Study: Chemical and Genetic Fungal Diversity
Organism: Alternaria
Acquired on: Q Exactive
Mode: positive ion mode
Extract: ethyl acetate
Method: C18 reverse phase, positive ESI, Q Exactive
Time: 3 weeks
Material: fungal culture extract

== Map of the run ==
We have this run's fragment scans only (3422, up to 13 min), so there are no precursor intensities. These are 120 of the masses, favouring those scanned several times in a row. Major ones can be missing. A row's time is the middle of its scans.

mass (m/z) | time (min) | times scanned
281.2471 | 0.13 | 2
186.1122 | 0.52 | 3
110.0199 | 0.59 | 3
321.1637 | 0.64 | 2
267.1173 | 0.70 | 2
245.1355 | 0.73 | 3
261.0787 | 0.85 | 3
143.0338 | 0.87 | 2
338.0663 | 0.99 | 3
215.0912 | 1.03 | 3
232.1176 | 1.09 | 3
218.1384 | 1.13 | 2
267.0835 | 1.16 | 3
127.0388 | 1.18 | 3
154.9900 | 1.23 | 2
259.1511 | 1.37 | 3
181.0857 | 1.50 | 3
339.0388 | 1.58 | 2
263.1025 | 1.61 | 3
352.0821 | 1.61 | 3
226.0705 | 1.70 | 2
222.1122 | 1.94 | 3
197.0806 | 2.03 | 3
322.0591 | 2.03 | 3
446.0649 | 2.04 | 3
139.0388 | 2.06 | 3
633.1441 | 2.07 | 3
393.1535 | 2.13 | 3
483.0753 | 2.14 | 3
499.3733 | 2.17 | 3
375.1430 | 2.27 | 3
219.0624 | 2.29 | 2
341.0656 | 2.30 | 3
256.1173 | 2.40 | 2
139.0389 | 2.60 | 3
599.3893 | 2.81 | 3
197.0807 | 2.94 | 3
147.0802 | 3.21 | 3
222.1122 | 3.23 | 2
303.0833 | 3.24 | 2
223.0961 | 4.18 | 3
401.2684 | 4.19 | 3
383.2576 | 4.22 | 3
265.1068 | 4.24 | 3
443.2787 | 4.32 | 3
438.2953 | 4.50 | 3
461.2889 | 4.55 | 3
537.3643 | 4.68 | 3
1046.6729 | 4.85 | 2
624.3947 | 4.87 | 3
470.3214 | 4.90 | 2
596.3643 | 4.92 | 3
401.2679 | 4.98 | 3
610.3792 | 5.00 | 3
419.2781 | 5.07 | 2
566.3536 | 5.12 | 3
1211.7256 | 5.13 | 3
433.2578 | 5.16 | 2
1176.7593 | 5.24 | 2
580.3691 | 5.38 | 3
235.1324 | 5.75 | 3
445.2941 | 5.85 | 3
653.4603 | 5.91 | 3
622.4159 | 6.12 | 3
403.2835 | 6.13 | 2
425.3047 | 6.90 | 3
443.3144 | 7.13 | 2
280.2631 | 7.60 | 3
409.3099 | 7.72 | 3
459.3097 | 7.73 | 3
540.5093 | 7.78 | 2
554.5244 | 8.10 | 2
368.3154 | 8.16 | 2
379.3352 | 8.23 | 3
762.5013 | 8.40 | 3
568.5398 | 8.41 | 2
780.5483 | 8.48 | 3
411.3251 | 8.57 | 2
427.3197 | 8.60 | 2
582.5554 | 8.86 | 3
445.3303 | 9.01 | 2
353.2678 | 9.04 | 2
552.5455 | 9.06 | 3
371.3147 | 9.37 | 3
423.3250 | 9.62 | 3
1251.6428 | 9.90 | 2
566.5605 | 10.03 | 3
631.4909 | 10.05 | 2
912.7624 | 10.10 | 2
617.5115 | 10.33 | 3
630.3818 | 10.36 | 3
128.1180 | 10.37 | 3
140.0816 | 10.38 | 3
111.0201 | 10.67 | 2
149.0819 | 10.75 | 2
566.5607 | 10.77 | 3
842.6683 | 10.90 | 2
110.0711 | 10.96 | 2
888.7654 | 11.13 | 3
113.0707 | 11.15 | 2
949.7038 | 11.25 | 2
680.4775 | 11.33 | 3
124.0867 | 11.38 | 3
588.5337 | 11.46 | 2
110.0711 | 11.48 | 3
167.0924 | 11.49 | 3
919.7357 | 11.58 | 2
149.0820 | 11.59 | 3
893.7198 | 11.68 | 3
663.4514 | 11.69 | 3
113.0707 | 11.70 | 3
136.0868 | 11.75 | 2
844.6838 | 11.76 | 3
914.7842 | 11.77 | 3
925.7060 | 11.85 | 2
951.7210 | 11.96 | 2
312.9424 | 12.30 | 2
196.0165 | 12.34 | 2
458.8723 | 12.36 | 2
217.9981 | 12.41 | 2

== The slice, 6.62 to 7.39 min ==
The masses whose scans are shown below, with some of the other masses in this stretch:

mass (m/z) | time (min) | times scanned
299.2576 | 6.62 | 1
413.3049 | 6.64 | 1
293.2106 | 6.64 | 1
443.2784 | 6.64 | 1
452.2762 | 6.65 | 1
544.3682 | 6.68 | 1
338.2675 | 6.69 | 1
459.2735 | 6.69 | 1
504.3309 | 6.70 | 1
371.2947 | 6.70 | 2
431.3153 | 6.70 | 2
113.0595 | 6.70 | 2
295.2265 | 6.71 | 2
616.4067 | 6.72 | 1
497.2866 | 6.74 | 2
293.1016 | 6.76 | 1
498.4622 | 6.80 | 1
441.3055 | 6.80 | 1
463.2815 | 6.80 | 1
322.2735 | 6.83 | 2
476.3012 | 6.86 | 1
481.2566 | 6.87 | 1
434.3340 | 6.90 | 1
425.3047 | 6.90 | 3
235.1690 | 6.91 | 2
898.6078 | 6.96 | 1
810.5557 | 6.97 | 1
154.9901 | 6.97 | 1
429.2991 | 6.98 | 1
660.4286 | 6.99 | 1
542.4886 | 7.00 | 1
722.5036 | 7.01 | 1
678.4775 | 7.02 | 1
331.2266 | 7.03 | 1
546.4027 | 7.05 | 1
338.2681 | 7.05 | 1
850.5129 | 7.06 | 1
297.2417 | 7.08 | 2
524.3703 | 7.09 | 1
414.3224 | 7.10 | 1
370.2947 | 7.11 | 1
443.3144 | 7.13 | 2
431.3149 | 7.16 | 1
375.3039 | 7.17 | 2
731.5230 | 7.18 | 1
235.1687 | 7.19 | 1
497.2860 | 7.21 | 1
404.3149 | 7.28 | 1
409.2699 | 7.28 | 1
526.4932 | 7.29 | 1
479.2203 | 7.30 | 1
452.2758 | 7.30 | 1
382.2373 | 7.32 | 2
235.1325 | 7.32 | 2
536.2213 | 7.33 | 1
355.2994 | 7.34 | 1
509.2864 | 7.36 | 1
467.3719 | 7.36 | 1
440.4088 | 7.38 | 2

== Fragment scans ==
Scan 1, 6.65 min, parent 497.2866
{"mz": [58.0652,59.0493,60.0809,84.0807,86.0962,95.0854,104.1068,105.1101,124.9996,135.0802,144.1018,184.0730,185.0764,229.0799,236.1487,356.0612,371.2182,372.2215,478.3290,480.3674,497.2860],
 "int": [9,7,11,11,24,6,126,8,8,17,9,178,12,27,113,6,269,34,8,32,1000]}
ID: By mass alone: 135.0802 C9H11O+, 104.1068 C5H14NO+, 86.0962 C5H12N+.

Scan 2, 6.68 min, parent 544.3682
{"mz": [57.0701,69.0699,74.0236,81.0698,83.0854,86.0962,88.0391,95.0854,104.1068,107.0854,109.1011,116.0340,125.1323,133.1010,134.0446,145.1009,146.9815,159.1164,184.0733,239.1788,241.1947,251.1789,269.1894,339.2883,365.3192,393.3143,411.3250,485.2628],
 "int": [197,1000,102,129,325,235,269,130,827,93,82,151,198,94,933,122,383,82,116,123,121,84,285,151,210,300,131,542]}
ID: Best ion formula, uncertain: C25H54NO11+. The call may need more than this one scan.
Peak assignments:
- 57.0701 C4H9+
- 69.0699 C5H9+
- 81.0698 C6H9+
- 83.0854 C6H11+
- 95.0854 C7H11+
- 107.0854 C8H11+
- 109.1011 C8H13+
- 125.1323 C9H17+
- 133.1010 C10H13+
- 145.1009 C11H13+
- 159.1164 C12H15+
- 239.1788 C18H23+
- 241.1947 C18H25+
- 251.1789 C19H23+
- 269.1894 C19H25O+

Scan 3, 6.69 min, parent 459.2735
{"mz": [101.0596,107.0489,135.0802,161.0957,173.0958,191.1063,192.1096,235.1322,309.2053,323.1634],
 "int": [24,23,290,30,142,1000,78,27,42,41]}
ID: [M+H]+ of C27H38O6, probably CCCCOCCOCC(O)COc1ccc(C(C)(C)c2ccc(OCC3CO3)cc2)cc1. Likely class: Benzene and substituted derivatives.
Peak assignments:
- 135.0802 C9H11O+
- 173.0958 C12H13O+
- 191.1063 C12H15O2+ (*C(C)(C)c1ccc(OCC2CO2)cc1)
- 309.2053 C18H29O4+ (*C(C)(C)c1ccc(OCC(O)COCCOCCCC)cc1)
Possible structures for C27H38O6 [M+H]+ (probability):
- CCCCOCCOCC(O)COc1ccc(C(C)(C)c2ccc(OCC3CO3)cc2)cc1 0.71
- not listed 0.29

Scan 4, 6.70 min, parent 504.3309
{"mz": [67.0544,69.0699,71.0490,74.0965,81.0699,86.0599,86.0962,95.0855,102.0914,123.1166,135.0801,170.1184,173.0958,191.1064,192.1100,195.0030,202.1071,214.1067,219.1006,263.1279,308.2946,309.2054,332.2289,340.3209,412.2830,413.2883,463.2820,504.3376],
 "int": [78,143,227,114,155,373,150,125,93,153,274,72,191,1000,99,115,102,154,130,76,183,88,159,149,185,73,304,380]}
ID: Best ion formula, uncertain: C29H46NO6+.
Peak assignments:
- 67.0544 C5H7+
- 69.0699 C5H9+
- 71.0490 C4H7O+
- 81.0699 C6H9+
- 95.0855 C7H11+
- 123.1166 C9H15+
- 135.0801 C9H11O+
- 173.0958 C12H13O+
- 191.1064 C12H15O2+
- 202.1071 C9H16NO4+
- 214.1067 C10H16NO4+
- 219.1006 C13H15O3+
- 263.1279 C15H19O4+
- 308.2946 C20H38NO+ (C9H8O5 lost)
- 309.2054 C18H29O4+ (C11H17NO2 lost)
- 340.3209 C21H42NO2+ (C8H4O4 lost)
- 412.2830 C26H38NO3+ (C3H8O3 lost)

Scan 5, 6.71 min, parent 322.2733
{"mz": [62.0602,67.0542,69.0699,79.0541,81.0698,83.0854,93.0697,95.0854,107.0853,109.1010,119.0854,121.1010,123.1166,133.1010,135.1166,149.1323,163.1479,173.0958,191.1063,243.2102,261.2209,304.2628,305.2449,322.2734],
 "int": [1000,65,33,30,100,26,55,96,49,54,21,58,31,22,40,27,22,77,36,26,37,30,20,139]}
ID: A weak lead: NAE 18:3, C20H35NO2, [M+H]+.
Peak assignments:
- 62.0602 C2H8NO+
- 67.0542 C5H7+
- 81.0698 C6H9+
- 93.0697 C7H9+
- 95.0854 C7H11+
- 107.0853 C8H11+
- 109.1010 C8H13+
- 121.1010 C9H13+
- 173.0958 C12H13O+
- 322.2734 C20H36NO2+ (precursor)

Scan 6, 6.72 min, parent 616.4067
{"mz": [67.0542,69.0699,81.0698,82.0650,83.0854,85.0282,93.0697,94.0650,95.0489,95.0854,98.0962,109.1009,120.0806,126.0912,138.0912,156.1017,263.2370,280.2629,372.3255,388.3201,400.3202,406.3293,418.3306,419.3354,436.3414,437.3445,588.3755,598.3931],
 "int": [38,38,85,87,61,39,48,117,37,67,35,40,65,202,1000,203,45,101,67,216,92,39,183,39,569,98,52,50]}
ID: Likely formula C32H57NO10 ([M+H]+, ion C32H58NO10+).
Peak assignments:
- 81.0698 C6H9+
- 82.0650 C5H8N+
- 83.0854 C6H11+
- 93.0697 C7H9+
- 94.0650 C6H8N+
- 95.0854 C7H11+
- 120.0806 C8H10N+
- 126.0912 C7H12NO+
- 138.0912 C8H12NO+
- 156.1017 C8H14NO2+
- 263.2370 C18H31O+
- 280.2629 C18H34NO+
- 372.3255 C25H42NO+
- 388.3201 C25H42NO2+
- 418.3306 C26H44NO3+ (C6H14O7 lost)
- 436.3414 C26H46NO4+ (C6H12O6 lost)
- 598.3931 C32H56NO9+ (H2O lost)

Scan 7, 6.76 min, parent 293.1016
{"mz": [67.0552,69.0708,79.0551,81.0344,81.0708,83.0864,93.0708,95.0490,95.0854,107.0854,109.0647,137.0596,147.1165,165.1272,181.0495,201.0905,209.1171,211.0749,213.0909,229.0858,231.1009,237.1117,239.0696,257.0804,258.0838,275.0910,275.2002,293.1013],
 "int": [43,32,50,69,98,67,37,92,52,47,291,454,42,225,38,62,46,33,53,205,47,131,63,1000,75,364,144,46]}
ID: [M+H]+ of C15H16O6; best candidate, uncertain: Altenuene, COc1cc(O)c2c(c1)C1=CC(O)C(O)CC1(C)OC2=O.
Peak assignments:
- 95.0490 C6H7O+ (C9H10O5 lost)
- 95.0854 C7H11+ (C8H6O6 lost)
- 107.0854 C8H11+ (C7H6O6 lost)
- 109.0647 C7H9O+ (C8H8O5 lost)
- 137.0596 C8H9O2+ (C7H8O4 lost)
- 147.1165 C11H15+ (C4H2O6 lost)
- 201.0905 C13H13O2+ (C2H4O4 lost)
- 209.1171 C12H17O3+ (C3O3 lost)
- 213.0909 C14H13O2+ (CH4O4 lost)
- 229.0858 C14H13O3+ (CH2O2 + H2O lost)
- 231.1009 C14H15O3+ (CH2O3 lost)
- 237.1117 C13H17O4+ (C2O2 lost)
- 239.0696 C15H11O3+ (3 H2O lost)
- 257.0804 C15H13O4+ (2 H2O lost)
- 275.0910 C15H15O5+ (H2O lost)
- 293.1013 C15H17O6+ (precursor)
Possible structures for C15H16O6 [M+H]+ (probability):
- Altenuene, COc1cc(O)c2c(c1)C1=CC(O)C(O)CC1(C)OC2=O 0.54
- not listed 0.46

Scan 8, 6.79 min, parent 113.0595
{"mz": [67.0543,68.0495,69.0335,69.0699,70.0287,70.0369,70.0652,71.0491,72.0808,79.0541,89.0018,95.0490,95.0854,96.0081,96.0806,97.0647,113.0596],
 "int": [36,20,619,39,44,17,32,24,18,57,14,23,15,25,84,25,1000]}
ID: [M+H-H2O]+ of C6H10O3; best candidate, uncertain: (Hydroxyethyl)methacrylate, C=C(C)C(=O)OCCO.
Peak assignments:
- 67.0543 C5H7+ (CH2O2 lost)
- 69.0335 C4H5O+ (C2H4O lost)
- 69.0699 C5H9+ (CO2 lost)
- 113.0596 C6H9O2+ (precursor)
Possible structures for C6H10O3 [M+H-H2O]+ (probability):
- (Hydroxyethyl)methacrylate, C=C(C)C(=O)OCCO 0.67
- not listed 0.33

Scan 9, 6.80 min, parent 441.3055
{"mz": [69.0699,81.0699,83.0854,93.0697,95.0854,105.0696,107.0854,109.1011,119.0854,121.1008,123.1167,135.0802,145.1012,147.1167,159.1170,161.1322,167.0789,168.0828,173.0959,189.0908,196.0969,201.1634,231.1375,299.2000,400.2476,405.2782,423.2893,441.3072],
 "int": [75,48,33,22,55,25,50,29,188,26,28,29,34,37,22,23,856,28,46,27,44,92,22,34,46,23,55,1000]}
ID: By mass alone: 119.0854 C9H11+, 107.0854 C8H11+, 95.0854 C7H11+, 81.0699 C6H9+, 69.0699 C5H9+.

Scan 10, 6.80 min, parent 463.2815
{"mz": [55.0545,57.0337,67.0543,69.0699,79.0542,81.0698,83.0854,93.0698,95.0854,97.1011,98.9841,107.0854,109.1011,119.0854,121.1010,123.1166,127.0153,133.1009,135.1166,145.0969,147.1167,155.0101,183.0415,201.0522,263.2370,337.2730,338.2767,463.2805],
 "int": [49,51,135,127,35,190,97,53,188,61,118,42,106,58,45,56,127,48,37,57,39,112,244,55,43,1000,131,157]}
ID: Tentatively CCCCCC=CCC=CCCCCCCCC(=O)OCC(O)COP(=O)(O)OCC or a related isomer (C23H43O7P, [M+H]+). Likely class: Glycerophospholipids.
Peak assignments:
- 55.0545 C4H7+
- 57.0337 C3H5O+
- 67.0543 C5H7+
- 69.0699 C5H9+
- 81.0698 C6H9+
- 83.0854 C6H11+
- 93.0698 C7H9+
- 95.0854 C7H11+
- 97.1011 C7H13+
- 98.9841 H4O4P+
- 107.0854 C8H11+
- 109.1011 C8H13+
- 119.0854 C9H11+
- 121.1010 C9H13+
- 123.1166 C9H15+
- 127.0153 C2H8O4P+
- 133.1009 C10H13+
- 155.0101 C3H8O5P+
- 183.0415 C5H12O5P+
- 201.0522 C5H14O6P+
- 263.2370 C18H31O+
- 337.2730 C21H37O3+ (C2H7O4P lost)
- 463.2805 C23H44O7P+ (precursor)

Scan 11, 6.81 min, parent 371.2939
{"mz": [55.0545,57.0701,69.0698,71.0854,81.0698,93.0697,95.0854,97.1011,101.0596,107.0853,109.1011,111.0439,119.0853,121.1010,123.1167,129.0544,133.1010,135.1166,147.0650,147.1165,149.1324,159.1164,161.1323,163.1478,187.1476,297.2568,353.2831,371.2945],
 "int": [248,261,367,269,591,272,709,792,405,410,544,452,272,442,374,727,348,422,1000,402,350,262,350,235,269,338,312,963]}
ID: Ion formula C25H39O2+; adduct and structure open.
Peak assignments:
- 55.0545 C4H7+
- 57.0701 C4H9+
- 69.0698 C5H9+
- 71.0854 C5H11+
- 81.0698 C6H9+
- 93.0697 C7H9+
- 95.0854 C7H11+
- 97.1011 C7H13+
- 101.0596 C5H9O2+
- 107.0853 C8H11+
- 109.1011 C8H13+
- 111.0439 C6H7O2+
- 119.0853 C9H11+
- 121.1010 C9H13+
- 123.1167 C9H15+
- 133.1010 C10H13+
- 135.1166 C10H15+
- 147.1165 C11H15+
- 149.1324 C11H17+
- 159.1164 C12H15+
- 161.1323 C12H17+
- 163.1478 C12H19+
- 187.1476 C14H19+ (C11H20O2 lost)
- 297.2568 C22H33+ (C3H6O2 lost)
- 353.2831 C25H37O+ (H2O lost)
- 371.2945 C25H39O2+ (precursor)

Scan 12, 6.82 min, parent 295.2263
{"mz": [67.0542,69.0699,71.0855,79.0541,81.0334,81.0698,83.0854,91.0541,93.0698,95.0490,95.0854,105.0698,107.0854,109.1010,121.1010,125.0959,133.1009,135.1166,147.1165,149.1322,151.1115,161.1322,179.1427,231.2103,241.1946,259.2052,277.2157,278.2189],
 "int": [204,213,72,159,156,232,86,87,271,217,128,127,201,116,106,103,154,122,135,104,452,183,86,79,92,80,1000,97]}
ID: A weak lead: FA 18:3;O, C18H30O3, [M+H]+.
Peak assignments:
- 67.0542 C5H7+
- 69.0699 C5H9+
- 71.0855 C5H11+
- 79.0541 C6H7+
- 81.0334 C5H5O+
- 81.0698 C6H9+
- 83.0854 C6H11+
- 91.0541 C7H7+
- 93.0698 C7H9+
- 95.0490 C6H7O+
- 95.0854 C7H11+
- 105.0698 C8H9+ (C10H22O3 lost)
- 107.0854 C8H11+ (C10H20O3 lost)
- 109.1010 C8H13+ (C10H18O3 lost)
- 121.1010 C9H13+ (C9H18O3 lost)
- 125.0959 C8H13O+ (C10H18O2 lost)
- 133.1009 C10H13+ (C8H18O3 lost)
- 135.1166 C10H15+ (C8H16O3 lost)
- 147.1165 C11H15+ (C7H16O3 lost)
- 149.1322 C11H17+ (C7H14O3 lost)
- 151.1115 C10H15O+ (C8H16O2 lost)
- 161.1322 C12H17+ (C6H14O3 lost)
- 179.1427 C12H19O+ (C6H12O2 lost)
- 231.2103 C17H27+ (CH2O2 + H2O lost)
- 241.1946 C18H25+ (3 H2O lost)
- 259.2052 C18H27O+ (2 H2O lost)
- 277.2157 C18H29O2+ (H2O lost)

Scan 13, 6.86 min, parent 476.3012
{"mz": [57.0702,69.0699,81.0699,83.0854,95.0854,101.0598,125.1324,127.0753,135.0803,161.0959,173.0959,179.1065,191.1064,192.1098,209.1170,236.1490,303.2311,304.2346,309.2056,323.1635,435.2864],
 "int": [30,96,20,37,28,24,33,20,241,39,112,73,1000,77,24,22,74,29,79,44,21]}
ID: [M+NH4]+ of C27H38O6, probably CCCCOCCOCC(O)COc1ccc(C(C)(C)c2ccc(OCC3CO3)cc2)cc1. Likely class: Benzene and substituted derivatives.
Peak assignments:
- 69.0699 C5H9+
- 135.0803 C9H11O+
- 173.0959 C12H13O+
- 179.1065 C11H15O2+
- 191.1064 C12H15O2+ (*C(C)(C)c1ccc(OCC2CO2)cc1)
- 303.2311 C20H31O2+ (C7H11NO4 lost)
- 309.2056 C18H29O4+ (*C(C)(C)c1ccc(OCC(O)COCCOCCCC)cc1)
Possible structures for C27H38O6 [M+NH4]+ (probability):
- CCCCOCCOCC(O)COc1ccc(C(C)(C)c2ccc(OCC3CO3)cc2)cc1 0.76
- not listed 0.24

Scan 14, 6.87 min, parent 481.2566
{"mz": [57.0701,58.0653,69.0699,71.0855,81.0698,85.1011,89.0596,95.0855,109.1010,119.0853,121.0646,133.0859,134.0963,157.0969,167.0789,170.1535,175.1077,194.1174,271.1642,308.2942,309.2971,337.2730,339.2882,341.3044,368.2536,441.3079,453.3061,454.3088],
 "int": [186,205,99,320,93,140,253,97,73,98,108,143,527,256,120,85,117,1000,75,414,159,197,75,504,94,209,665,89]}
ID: Appears at about the same time as scan 13, and the two masses fit one molecule, C27H38O6, as [M+NH4]+ there and [M+Na]+ here. Going by this scan only: By mass alone: 170.1535 C10H20NO+, 157.0969 C7H13N2O2+, 134.0963 C9H12N+, 133.0859 C6H13O3+, 121.0646 C8H9O+, 119.0853 C9H11+, 109.1010 C8H13+, 95.0855 C7H11+, 89.0596 C4H9O2+, 85.1011 C6H13+, 81.0698 C6H9+, 71.0855 C5H11+, 69.0699 C5H9+, 58.0653 C3H8N+, 57.0701 C4H9+.

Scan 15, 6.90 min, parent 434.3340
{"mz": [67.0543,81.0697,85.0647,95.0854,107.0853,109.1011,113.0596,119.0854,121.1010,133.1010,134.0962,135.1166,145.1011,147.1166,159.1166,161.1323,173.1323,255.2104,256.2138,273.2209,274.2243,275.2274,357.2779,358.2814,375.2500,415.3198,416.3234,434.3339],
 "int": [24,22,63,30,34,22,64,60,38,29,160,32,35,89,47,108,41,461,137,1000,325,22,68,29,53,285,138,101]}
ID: By mass alone: 161.1323 C12H17+, 147.1166 C11H15+, 134.0962 C9H12N+, 119.0854 C9H11+, 113.0596 C6H9O2+, 85.0647 C5H9O+.

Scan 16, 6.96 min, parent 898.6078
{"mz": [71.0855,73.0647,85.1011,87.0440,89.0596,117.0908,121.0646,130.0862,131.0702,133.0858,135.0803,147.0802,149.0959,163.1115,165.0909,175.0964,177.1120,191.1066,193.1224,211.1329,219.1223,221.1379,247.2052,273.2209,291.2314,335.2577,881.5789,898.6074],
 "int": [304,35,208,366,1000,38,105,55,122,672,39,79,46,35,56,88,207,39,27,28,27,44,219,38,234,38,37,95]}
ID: Tentatively CCCCCCCCCc1ccc(OCCOCCOCCOCCOCCOCCOCCOCCOCCOCCOCCOCCOCCOCCOCCO)cc1 or a related isomer (C45H84O16, [M+NH4]+).
Peak assignments:
- 71.0855 C5H11+
- 85.1011 C6H13+
- 87.0440 C4H7O2+
- 89.0596 C4H9O2+
- 121.0646 C8H9O+
- 131.0702 C6H11O3+
- 133.0858 C6H13O3+
- 147.0802 C10H11O+
- 149.0959 C10H13O+
- 165.0909 C10H13O2+
- 175.0964 C8H15O4+
- 177.1120 C8H17O4+
- 221.1379 C10H21O5+
- 247.2052 C17H27O+
- 291.2314 C19H31O2+
- 898.6074 C45H88NO16+ (precursor)
Possible structures for C45H84O16 [M+NH4]+ (probability):
- CCCCCCCCCc1ccc(OCCOCCOCCOCCOCCOCCOCCOCCOCCOCCOCCOCCOCCOCCOCCO)cc1 0.39
- CCC(C)CCC(CC)c1ccc(OCCOCCOCCOCCOCCOCCOCCOCCOCCOCCOCCOCCOCCOCCOCCO)cc1 0.04
- not listed 0.57

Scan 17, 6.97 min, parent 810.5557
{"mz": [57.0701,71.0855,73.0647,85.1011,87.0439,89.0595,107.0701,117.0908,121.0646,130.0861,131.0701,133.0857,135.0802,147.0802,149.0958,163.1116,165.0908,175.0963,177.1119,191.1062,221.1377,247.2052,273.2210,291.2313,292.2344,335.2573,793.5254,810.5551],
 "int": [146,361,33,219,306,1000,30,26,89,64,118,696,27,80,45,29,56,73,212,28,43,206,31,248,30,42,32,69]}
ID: Tentatively CCCCCCCCCc1ccc(OCCOCCOCCOCCOCCOCCOCCOCCOCCOCCOCCOCCOCCO)cc1 or a related isomer (C41H76O14, [M+NH4]+).
Peak assignments:
- 57.0701 C4H9+
- 71.0855 C5H11+
- 85.1011 C6H13+
- 87.0439 C4H7O2+
- 89.0595 C4H9O2+
- 121.0646 C8H9O+
- 131.0701 C6H11O3+
- 133.0857 C6H13O3+
- 147.0802 C10H11O+
- 149.0958 C10H13O+
- 165.0908 C10H13O2+
- 175.0963 C8H15O4+
- 177.1119 C8H17O4+
- 221.1377 C10H21O5+
- 247.2052 C17H27O+
- 291.2313 C19H31O2+
- 335.2573 C21H35O3+
- 810.5551 C41H80NO14+ (precursor)
Possible structures for C41H76O14 [M+NH4]+ (probability):
- CCCCCCCCCc1ccc(OCCOCCOCCOCCOCCOCCOCCOCCOCCOCCOCCOCCOCCO)cc1 0.23
- CCCCCCC(C)(C)c1ccc(OCCOCCOCCOCCOCCOCCOCCOCCOCCOCCOCCOCCOCCO)cc1 0.05
- CCC(C)CCC(CC)c1ccc(OCCOCCOCCOCCOCCOCCOCCOCCOCCOCCOCCOCCOCCO)cc1 0.05
- CCCCCC(C)(CC)c1ccc(OCCOCCOCCOCCOCCOCCOCCOCCOCCOCCOCCOCCOCCO)cc1 0.03
- not listed 0.64

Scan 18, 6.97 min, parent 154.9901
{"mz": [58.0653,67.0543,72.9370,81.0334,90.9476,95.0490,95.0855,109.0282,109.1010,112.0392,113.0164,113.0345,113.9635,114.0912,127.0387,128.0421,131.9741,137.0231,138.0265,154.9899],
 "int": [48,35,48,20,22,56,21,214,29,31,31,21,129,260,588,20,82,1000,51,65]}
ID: Likely iron adduct ion: FeC4H7N2O+. This scan alone may not settle the call.

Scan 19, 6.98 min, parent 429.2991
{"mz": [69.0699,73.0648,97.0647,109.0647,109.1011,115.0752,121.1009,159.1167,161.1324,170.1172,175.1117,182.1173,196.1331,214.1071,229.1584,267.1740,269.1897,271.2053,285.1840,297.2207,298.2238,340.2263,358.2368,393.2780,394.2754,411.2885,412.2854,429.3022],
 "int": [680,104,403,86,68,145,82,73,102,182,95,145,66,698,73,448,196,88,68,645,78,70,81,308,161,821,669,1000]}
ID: Mass differences fit H2O to 411.2885, 2 H2O to 393.2780. By mass alone: 170.1172 C9H16NO2+, 161.1324 C12H17+, 159.1167 C12H15+, 121.1009 C9H13+, 115.0752 C6H11O2+, 109.1011 C8H13+, 109.0647 C7H9O+, 97.0647 C6H9O+, 73.0648 C4H9O+, 69.0699 C5H9+.

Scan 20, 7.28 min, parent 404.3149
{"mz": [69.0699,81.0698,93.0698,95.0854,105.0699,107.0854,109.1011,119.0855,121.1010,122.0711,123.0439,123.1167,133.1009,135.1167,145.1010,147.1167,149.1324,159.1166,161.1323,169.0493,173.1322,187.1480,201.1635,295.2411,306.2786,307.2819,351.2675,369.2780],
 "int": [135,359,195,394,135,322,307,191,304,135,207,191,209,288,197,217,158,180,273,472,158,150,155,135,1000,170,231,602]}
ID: Ion formula C25H42NO3+; adduct and structure open.
Peak assignments:
- 69.0699 C5H9+
- 81.0698 C6H9+
- 93.0698 C7H9+
- 95.0854 C7H11+
- 105.0699 C8H9+
- 107.0854 C8H11+
- 109.1011 C8H13+
- 119.0855 C9H11+
- 121.1010 C9H13+
- 123.0439 C7H7O2+
- 123.1167 C9H15+
- 133.1009 C10H13+
- 135.1167 C10H15+
- 145.1010 C11H13+
- 147.1167 C11H15+
- 149.1324 C11H17+
- 159.1166 C12H15+
- 161.1323 C12H17+
- 173.1322 C13H17+
- 187.1480 C14H19+
- 201.1635 C15H21+
- 295.2411 C22H31+
- 306.2786 C20H36NO+ (C5H6O2 lost)
- 351.2675 C25H35O+ (2 H2O + NH3 lost)
- 369.2780 C25H37O2+ (H2O + NH3 lost)

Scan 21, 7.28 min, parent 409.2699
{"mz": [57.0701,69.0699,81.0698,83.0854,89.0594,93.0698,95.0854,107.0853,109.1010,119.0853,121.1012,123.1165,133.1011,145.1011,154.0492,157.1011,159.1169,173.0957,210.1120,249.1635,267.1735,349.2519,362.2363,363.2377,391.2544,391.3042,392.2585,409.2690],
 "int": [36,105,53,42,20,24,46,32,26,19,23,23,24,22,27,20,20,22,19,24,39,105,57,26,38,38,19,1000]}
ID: Ion formula C25H38NaO3+; adduct and structure open. Likely class: Prenol lipids. This ion alone may not settle the call.
Peak assignments:
- 57.0701 C4H9+
- 69.0699 C5H9+
- 81.0698 C6H9+
- 83.0854 C6H11+
- 93.0698 C7H9+
- 95.0854 C7H11+
- 107.0853 C8H11+
- 109.1010 C8H13+
- 119.0853 C9H11+
- 121.1012 C9H13+
- 123.1165 C9H15+
- 133.1011 C10H13+
- 145.1011 C11H13+
- 157.1011 C12H13+
- 159.1169 C12H15+
- 173.0957 C12H13O+
- 267.1735 C19H23O+
- 349.2519 C25H33O+
- 409.2690 C25H38NaO3+ (precursor)

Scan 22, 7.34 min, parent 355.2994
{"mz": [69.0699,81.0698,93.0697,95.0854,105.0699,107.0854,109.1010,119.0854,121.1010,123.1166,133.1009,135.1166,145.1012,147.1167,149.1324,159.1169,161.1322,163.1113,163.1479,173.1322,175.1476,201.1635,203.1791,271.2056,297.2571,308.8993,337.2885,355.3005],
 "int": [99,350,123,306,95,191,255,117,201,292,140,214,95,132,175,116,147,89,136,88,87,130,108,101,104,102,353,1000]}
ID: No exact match. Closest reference: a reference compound, CC(C=O)=CCCC(C)C1CCC(C)C12CC=C(C)C(O)C2 ([M+H-H2O]+ 287.2369), shifted by +68.0626 (+C5H8). Ion formula C25H39O+. The scaffold is a hypothesis.
Peak assignments:
- 69.0699 C5H9+
- 81.0698 C6H9+
- 93.0697 C7H9+
- 95.0854 C7H11+
- 105.0699 C8H9+
- 107.0854 C8H11+
- 109.1010 C8H13+
- 119.0854 C9H11+
- 121.1010 C9H13+
- 123.1166 C9H15+
- 133.1009 C10H13+
- 135.1166 C10H15+
- 145.1012 C11H13+
- 147.1167 C11H15+
- 149.1324 C11H17+
- 159.1169 C12H15+ (C13H24O lost)
- 161.1322 C12H17+ (C13H22O lost)
- 163.1479 C12H19+ (C13H20O lost)
- 173.1322 C13H17+ (C12H22O lost)
- 175.1476 C13H19+ (C12H20O lost)
- 201.1635 C15H21+ (C10H18O lost)
- 203.1791 C15H23+ (C10H16O lost)
- 297.2571 C22H33+ (C3H6O lost)
- 337.2885 C25H37+ (H2O lost)
- 355.3005 C25H39O+ (precursor)

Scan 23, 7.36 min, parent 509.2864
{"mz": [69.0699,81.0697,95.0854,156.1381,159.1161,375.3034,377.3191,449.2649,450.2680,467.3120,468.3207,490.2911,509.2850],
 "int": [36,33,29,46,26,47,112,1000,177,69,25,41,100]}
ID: Likely formula C29H42O6 ([M+Na]+, ion C29H42NaO6+).
Peak assignments:
- 449.2649 C27H38NaO4+ (C2H4O2 lost)
- 509.2850 C29H42NaO6+ (precursor)

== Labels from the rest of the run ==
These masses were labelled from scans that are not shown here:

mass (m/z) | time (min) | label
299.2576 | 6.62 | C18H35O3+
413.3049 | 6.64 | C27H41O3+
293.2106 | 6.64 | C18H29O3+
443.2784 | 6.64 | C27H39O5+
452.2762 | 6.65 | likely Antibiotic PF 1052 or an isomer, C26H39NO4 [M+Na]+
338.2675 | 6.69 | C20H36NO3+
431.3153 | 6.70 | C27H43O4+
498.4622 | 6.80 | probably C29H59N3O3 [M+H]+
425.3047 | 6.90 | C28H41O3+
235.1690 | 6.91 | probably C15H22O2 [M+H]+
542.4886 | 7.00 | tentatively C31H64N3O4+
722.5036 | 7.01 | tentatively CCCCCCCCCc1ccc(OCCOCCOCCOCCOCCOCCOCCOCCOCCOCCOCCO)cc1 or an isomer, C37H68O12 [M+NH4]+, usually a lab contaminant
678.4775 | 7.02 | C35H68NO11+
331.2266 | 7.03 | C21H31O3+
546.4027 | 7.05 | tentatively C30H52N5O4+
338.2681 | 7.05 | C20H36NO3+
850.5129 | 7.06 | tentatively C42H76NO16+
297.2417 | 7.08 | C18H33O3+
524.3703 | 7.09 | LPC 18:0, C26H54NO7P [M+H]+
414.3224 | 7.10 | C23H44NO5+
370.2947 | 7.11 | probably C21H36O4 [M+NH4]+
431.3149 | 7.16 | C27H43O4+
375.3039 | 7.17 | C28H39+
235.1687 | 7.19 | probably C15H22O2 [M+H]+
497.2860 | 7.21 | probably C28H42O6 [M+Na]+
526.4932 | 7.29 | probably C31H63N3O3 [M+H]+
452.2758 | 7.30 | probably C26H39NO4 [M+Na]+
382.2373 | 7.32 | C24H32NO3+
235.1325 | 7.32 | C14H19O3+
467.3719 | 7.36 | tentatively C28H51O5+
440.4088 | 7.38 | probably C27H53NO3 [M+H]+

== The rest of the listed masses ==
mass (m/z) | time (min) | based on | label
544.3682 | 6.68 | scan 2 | tentatively C25H54NO11+
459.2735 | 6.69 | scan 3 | likely CCCCOCCOCC(O)COc1ccc(C(C)(C)c2ccc(OCC3CO3)cc2)cc1, C27H38O6 [M+H]+, usually a lab contaminant
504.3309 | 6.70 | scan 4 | tentatively C29H46NO6+
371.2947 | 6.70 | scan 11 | C25H39O2+
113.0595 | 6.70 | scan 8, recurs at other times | tentatively (Hydroxyethyl)methacrylate, C6H10O3 [M+H-H2O]+, usually a lab contaminant (perhaps background, or a peak's tail)
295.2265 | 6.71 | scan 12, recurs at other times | tentatively FA 18:3;O, C18H30O3 [M+H]+ (perhaps background, or a peak's tail)
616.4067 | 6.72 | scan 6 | probably C32H57NO10 [M+H]+
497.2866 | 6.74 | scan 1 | unlabelled
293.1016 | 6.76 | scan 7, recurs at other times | tentatively Altenuene, C15H16O6 [M+H]+ (perhaps background, or a peak's tail)
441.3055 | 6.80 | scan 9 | unlabelled
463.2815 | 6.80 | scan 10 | tentatively CCCCCC=CCC=CCCCCCCCC(=O)OCC(O)COP(=O)(O)OCC or an isomer, C23H43O7P [M+H]+
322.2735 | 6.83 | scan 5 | tentatively NAE 18:3, C20H35NO2 [M+H]+
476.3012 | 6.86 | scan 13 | likely CCCCOCCOCC(O)COc1ccc(C(C)(C)c2ccc(OCC3CO3)cc2)cc1, C27H38O6 [M+NH4]+, usually a lab contaminant
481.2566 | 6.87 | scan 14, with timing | probably [M+Na]+ of the molecule that gives 476.3012 (C27H38O6), usually a lab contaminant
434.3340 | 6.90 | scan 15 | unlabelled
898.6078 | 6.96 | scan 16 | tentatively CCCCCCCCCc1ccc(OCCOCCOCCOCCOCCOCCOCCOCCOCCOCCOCCOCCOCCOCCOCCO)cc1 or an isomer, C45H84O16 [M+NH4]+, usually a lab contaminant
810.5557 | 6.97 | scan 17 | tentatively CCCCCCCCCc1ccc(OCCOCCOCCOCCOCCOCCOCCOCCOCCOCCOCCOCCOCCO)cc1 or an isomer, C41H76O14 [M+NH4]+, usually a lab contaminant
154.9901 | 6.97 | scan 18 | probably an iron adduct ion
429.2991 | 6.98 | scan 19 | unlabelled
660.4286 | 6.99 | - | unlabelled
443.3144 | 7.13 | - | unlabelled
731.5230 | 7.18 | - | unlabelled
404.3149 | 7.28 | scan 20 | C25H42NO3+
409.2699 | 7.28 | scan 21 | probably C25H38NaO3+
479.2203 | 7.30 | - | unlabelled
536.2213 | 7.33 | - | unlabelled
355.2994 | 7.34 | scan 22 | C25H39O+
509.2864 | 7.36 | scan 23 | probably C29H42O6 [M+Na]+

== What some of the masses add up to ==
- At 6.86 min, 2 masses probably come from one molecule, likely CCCCOCCOCC(O)COc1ccc(C(C)(C)c2ccc(OCC3CO3)cc2)cc1 (C27H38O6), usually a lab contaminant: 476.3012 [M+NH4]+ and 481.2566 [M+Na]+.